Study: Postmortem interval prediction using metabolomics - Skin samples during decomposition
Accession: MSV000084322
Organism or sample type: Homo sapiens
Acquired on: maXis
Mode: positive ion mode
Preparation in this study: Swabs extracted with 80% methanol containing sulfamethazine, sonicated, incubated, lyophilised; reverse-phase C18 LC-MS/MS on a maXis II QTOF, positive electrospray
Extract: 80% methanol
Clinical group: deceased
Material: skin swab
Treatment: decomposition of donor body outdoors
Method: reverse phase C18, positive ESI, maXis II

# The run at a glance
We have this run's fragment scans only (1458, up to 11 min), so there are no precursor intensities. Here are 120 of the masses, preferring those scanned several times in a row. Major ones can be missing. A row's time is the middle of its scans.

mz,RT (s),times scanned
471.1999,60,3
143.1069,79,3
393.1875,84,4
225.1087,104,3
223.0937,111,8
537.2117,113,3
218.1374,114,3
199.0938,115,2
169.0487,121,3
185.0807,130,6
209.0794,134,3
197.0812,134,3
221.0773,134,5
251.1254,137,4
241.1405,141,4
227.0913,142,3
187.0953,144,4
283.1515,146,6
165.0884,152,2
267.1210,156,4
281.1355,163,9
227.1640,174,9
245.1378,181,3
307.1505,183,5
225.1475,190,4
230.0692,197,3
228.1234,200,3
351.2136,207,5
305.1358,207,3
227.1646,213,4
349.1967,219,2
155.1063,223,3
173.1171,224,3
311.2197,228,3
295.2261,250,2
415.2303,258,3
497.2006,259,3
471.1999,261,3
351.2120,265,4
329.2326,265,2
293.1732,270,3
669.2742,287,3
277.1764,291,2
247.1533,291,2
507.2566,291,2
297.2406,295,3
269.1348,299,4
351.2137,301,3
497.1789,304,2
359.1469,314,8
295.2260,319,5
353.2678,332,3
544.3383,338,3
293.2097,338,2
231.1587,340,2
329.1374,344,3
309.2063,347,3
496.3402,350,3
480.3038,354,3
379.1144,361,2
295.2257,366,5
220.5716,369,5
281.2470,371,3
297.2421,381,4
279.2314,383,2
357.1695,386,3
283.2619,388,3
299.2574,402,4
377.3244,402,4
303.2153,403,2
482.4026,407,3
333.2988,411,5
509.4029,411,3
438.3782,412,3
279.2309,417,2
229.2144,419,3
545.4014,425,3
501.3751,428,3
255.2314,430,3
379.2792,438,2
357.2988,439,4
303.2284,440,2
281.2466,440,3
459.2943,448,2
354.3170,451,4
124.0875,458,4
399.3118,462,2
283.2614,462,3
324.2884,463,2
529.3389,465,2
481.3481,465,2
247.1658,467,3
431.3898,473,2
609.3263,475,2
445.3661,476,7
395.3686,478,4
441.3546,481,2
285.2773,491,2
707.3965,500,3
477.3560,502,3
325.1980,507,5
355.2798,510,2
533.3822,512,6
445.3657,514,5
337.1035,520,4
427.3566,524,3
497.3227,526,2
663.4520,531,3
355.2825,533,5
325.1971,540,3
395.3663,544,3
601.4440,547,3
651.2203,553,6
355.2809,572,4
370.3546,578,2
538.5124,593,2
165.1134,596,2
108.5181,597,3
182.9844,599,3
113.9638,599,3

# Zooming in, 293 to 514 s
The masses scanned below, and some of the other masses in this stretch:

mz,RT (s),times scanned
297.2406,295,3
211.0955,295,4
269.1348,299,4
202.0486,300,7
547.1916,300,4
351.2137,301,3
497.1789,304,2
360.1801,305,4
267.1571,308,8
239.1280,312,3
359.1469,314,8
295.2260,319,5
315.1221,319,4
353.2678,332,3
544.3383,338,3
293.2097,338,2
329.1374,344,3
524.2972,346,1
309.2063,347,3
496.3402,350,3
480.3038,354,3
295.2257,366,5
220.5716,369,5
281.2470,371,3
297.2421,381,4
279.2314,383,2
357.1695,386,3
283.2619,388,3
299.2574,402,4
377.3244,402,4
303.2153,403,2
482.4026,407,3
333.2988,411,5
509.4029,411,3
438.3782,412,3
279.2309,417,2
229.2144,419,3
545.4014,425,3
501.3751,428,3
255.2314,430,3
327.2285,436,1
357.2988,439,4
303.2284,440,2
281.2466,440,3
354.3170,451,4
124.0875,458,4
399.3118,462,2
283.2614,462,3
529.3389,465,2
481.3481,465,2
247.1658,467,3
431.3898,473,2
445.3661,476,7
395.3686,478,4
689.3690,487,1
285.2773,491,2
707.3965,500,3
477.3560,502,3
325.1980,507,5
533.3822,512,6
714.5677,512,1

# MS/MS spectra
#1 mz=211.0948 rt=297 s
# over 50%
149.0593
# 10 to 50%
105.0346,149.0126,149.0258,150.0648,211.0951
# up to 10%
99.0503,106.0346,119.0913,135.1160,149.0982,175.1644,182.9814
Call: Likely 2-(2-Hydroxyethoxy)ethyl benzoate, O=C(OCCOCCO)c1ccccc1 (C11H14O4, [M+H]+). This scan alone may not settle the call.
Annotated peaks: 105.0346 = C7H5O+ benzoyl; 149.0593 = C9H9O2+ (piece *CCOC(=O)c1ccccc1); 211.0951 = C11H15O4+ (precursor)
Structure candidates for C11H14O4 [M+H]+, most likely first: 76% 2-(2-Hydroxyethoxy)ethyl benzoate, O=C(OCCOCCO)c1ccccc1; 24% none of these

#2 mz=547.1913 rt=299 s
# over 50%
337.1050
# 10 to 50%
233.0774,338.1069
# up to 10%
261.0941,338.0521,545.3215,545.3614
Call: Tentative formulas, best first: C26H31N2O11+, score 0.09.

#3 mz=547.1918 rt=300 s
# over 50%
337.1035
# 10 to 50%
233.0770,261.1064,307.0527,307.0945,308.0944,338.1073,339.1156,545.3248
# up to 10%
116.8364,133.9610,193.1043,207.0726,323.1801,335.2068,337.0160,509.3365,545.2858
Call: Tentative formulas, best first: C26H31N2O11+, score 0.09.

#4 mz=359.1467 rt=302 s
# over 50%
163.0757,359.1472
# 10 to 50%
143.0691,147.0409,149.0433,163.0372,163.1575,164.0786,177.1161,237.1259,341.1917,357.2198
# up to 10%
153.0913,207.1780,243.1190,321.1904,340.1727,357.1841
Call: Tentative composition C20H23O6+. This scan alone may not settle the call.
Annotated peaks: 143.0691 = C7H11O3+; 149.0433 = C5H9O5+; 153.0913 = C9H13O2+; 163.0372 = C9H7O3+; 163.0757 = C10H11O2+; 237.1259 = C17H17O+; 243.1190 = C19H15+; 359.1472 = C20H23O6+ (precursor)

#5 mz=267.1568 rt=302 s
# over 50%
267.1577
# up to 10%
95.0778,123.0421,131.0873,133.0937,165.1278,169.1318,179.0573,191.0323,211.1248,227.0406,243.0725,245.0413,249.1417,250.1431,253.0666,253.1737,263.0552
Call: Tentative composition C15H23O4+. This scan alone may not settle the call.

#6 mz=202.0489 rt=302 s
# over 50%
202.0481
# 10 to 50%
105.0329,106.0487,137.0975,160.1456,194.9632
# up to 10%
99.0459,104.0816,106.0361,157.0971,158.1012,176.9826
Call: Fragments with one fitting formula: 106.0487 C3H8NO3+, 104.0816 C3H10N3O+, 99.0459 C5H7O2+.

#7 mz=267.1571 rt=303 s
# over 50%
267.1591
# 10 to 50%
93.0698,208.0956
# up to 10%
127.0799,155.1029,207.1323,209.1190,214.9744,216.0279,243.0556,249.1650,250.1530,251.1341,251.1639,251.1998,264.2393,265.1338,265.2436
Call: Tentative composition C15H23O4+. This scan alone may not settle the call.

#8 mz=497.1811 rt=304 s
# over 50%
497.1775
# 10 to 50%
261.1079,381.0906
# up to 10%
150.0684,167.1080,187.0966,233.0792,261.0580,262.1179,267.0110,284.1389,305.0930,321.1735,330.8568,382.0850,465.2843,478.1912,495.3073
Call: C25H30NaO9+; most likely C25H30O9 as [M+Na]+. No structure assigned. This scan alone may not settle the call.
Annotated peaks: 167.1080 = C10H15O2+; 187.0966 = C9H15O4+; 261.1079 = C13H18NaO4+; 381.0906 = C19H18NaO7+; 497.1775 = C25H30NaO9+ (precursor)

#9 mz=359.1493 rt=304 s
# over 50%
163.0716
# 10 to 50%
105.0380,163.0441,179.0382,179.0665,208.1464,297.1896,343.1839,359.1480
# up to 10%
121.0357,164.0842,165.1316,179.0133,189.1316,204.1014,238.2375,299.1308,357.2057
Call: C20H23O6+; most likely C20H22O6 as [M+H]+. No structure assigned. Some main peaks are unassigned, so the spectrum may be mixed.

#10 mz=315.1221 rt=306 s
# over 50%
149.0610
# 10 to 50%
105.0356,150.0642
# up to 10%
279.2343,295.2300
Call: Likely Diethylene glycol dibenzoate, O=C(OCCOCCOC(=O)c1ccccc1)c1ccccc1 (C18H18O5, [M+H]+). This scan alone may not settle the call.
Annotated peaks: 149.0610 = C9H9O2+ (piece *CCOC(=O)c1ccccc1)
Structure candidates for C18H18O5 [M+H]+, most likely first: 87% Diethylene glycol dibenzoate, O=C(OCCOCCOC(=O)c1ccccc1)c1ccccc1; 13% none of these

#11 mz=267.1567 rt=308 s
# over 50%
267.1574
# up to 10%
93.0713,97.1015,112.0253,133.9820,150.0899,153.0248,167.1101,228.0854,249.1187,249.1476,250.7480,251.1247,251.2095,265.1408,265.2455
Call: Tentative composition C15H23O4+. This scan alone may not settle the call.

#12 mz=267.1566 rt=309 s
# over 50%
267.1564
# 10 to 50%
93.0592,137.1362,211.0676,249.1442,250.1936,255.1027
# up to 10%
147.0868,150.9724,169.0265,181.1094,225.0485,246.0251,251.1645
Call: Tentative composition C15H23O4+. This scan alone may not settle the call.

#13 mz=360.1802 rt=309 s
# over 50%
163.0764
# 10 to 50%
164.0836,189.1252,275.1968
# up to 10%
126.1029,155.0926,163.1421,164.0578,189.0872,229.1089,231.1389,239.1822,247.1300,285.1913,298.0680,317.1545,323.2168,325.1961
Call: Tentative composition C20H26NO5+. This scan alone may not settle the call.
Annotated peaks: 163.0764 = C10H11O2+; 229.1089 = C11H17O5+; 231.1389 = C15H19O2+; 239.1822 = C18H23+

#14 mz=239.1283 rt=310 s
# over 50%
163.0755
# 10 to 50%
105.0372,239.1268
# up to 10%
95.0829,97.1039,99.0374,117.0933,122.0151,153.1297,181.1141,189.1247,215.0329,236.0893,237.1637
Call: C13H19O4+; most likely C13H18O4 as [M+H]+. No structure assigned. This scan alone may not settle the call.
Annotated peaks: 163.0755 = C10H11O2+; 239.1268 = C13H19O4+ (precursor)

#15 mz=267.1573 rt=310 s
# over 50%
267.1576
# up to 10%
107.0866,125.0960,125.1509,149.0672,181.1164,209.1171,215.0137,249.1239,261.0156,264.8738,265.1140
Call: Tentative composition C15H23O4+. This scan alone may not settle the call.

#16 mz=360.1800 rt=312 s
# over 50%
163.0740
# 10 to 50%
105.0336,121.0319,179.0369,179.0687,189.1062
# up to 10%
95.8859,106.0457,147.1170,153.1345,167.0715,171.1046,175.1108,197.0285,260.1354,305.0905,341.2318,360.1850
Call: Tentative composition C20H26NO5+.
Annotated peaks: 105.0336 = C7H5O+; 147.1170 = C11H15+; 163.0740 = C10H11O2+; 167.0715 = C9H11O3+; 175.1108 = C12H15O+; 179.0687 = C10H11O3+; 360.1850 = C20H26NO5+ (precursor)
Structure candidates for C20H22O5 [M+NH4]+, most likely first: 14% Di(propylene glycol) dibenzoate, CC(COCC(C)OC(=O)c1ccccc1)OC(=O)c1ccccc1; 86% none of these

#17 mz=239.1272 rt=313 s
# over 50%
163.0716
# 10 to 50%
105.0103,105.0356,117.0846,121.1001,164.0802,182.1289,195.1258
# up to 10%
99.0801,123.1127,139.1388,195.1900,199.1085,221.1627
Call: The ion is C13H19O4+. This scan alone may not settle the call. Some main peaks are unassigned, so the spectrum may be mixed.

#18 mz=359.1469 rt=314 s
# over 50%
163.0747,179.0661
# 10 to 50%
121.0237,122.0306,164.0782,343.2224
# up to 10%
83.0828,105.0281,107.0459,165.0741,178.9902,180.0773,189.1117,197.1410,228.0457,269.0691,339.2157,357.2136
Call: Tentative composition C20H23O6+. Some main peaks are unassigned, so the spectrum may be mixed.

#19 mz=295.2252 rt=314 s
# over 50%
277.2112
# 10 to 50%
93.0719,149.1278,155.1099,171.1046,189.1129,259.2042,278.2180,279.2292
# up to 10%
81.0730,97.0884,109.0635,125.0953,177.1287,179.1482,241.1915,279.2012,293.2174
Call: The ion is C18H31O3+.

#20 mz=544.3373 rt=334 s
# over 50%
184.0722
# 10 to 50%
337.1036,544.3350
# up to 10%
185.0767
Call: Tentatively the lipid LPC 20:4 (C28H50NO7P, [M+H]+).
Annotated peaks: 184.0722 = C5H15NO4P+; 544.3350 = C28H51NO7P+ (precursor)

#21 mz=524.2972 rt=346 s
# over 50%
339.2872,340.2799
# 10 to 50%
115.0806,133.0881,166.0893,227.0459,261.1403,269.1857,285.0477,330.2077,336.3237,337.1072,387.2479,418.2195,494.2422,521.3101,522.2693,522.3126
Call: Tentatively the lipid LPS 18:1 (C24H46NO9P, [M+H]+).
Annotated peaks: 227.0459 = C10H12O4P+; 269.1857 = C12H30O4P+; 330.2077 = C13H33NO6P+; 336.3237 = C22H42NO+; 337.1072 = C13H22O8P+; 339.2872 = C21H39O3+; 387.2479 = C17H40O7P+; 418.2195 = C16H37NO9P+

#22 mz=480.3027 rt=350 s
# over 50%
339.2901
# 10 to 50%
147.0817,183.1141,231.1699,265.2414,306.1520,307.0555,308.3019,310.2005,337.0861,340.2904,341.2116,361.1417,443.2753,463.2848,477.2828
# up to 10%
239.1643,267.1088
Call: Tentatively the lipid LPE 18:1 (C23H46NO7P, [M+H]+). This scan alone may not settle the call.
Annotated peaks: 147.0817 = C10H11O+; 183.1141 = C7H20O3P+; 239.1643 = C14H23O3+; 339.2901 = C21H39O3+; 341.2116 = C15H34O6P+; 463.2848 = C23H44O7P+

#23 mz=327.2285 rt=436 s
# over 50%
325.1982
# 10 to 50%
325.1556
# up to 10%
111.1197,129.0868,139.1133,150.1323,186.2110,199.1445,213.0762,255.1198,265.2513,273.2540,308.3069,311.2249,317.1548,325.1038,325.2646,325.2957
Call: The ion is C20H32NaO2+. Another ion of the same compound would help confirm this. Some main peaks are unassigned, so the spectrum may be mixed.

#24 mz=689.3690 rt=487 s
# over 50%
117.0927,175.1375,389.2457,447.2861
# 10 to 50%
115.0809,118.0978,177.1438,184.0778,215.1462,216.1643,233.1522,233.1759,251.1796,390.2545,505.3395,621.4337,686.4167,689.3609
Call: Fragments with one fitting formula: 117.0927 C6H13O2+.

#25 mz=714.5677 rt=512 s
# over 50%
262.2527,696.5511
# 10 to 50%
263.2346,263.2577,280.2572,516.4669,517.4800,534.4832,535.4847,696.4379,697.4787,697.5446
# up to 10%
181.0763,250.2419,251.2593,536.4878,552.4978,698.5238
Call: Neutral losses: NH3 to 697.5446.

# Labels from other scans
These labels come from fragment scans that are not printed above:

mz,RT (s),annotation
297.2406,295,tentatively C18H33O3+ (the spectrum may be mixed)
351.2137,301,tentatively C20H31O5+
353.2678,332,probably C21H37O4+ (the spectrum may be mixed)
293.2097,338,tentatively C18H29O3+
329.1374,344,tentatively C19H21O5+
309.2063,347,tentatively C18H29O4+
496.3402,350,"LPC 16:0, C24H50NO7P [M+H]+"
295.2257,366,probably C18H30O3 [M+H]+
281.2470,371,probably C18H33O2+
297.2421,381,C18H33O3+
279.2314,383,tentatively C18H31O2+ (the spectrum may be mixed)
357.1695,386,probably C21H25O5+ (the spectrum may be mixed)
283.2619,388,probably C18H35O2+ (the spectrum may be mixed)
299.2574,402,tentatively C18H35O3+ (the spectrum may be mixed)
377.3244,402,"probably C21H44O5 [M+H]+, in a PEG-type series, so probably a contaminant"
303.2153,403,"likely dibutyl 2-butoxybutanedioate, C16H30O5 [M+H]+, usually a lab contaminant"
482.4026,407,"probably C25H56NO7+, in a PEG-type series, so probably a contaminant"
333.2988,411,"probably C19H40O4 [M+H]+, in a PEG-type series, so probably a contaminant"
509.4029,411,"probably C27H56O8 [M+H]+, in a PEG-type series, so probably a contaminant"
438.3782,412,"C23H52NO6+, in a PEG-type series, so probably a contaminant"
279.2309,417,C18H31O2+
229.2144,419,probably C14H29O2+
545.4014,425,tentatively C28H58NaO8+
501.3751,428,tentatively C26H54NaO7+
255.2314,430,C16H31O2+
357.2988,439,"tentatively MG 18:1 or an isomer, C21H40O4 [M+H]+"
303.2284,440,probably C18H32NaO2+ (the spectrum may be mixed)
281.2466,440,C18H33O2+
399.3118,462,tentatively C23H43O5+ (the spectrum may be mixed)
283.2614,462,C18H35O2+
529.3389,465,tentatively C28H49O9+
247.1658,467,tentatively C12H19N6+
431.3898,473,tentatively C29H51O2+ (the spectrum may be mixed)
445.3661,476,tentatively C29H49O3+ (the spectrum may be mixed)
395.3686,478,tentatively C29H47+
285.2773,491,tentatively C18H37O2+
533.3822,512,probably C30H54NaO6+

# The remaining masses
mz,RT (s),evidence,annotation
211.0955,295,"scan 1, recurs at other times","likely 2-(2-Hydroxyethoxy)ethyl benzoate, C11H14O4 [M+H]+, usually a lab contaminant (perhaps background, or a peak's tail)"
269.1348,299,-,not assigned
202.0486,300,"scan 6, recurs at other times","not assigned (perhaps background, or a peak's tail)"
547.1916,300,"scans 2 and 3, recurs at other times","not assigned (perhaps background, or a peak's tail)"
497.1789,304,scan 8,probably C25H30O9 [M+Na]+
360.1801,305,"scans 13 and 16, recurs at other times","tentatively C20H26NO5+ (perhaps background, or a peak's tail)"
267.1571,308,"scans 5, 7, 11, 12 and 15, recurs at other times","tentatively C15H23O4+ (perhaps background, or a peak's tail)"
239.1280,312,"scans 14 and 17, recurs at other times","probably C13H18O4 [M+H]+ (perhaps background, or a peak's tail)"
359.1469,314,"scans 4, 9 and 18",probably C20H22O6 [M+H]+ (the spectrum may be mixed)
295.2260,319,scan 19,probably C18H31O3+
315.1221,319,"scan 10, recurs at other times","likely Diethylene glycol dibenzoate, C18H18O5 [M+H]+, usually a lab contaminant (perhaps background, or a peak's tail)"
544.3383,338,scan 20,"tentatively LPC 20:4, C28H50NO7P [M+H]+"
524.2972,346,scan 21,"tentatively LPS 18:1, C24H46NO9P [M+H]+"
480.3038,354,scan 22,"tentatively LPE 18:1, C23H46NO7P [M+H]+"
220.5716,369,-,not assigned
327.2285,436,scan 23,probably C20H32NaO2+ (the spectrum may be mixed)
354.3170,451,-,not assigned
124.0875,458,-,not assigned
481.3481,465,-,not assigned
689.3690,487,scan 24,not assigned
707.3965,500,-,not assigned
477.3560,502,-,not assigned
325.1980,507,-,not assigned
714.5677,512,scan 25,not assigned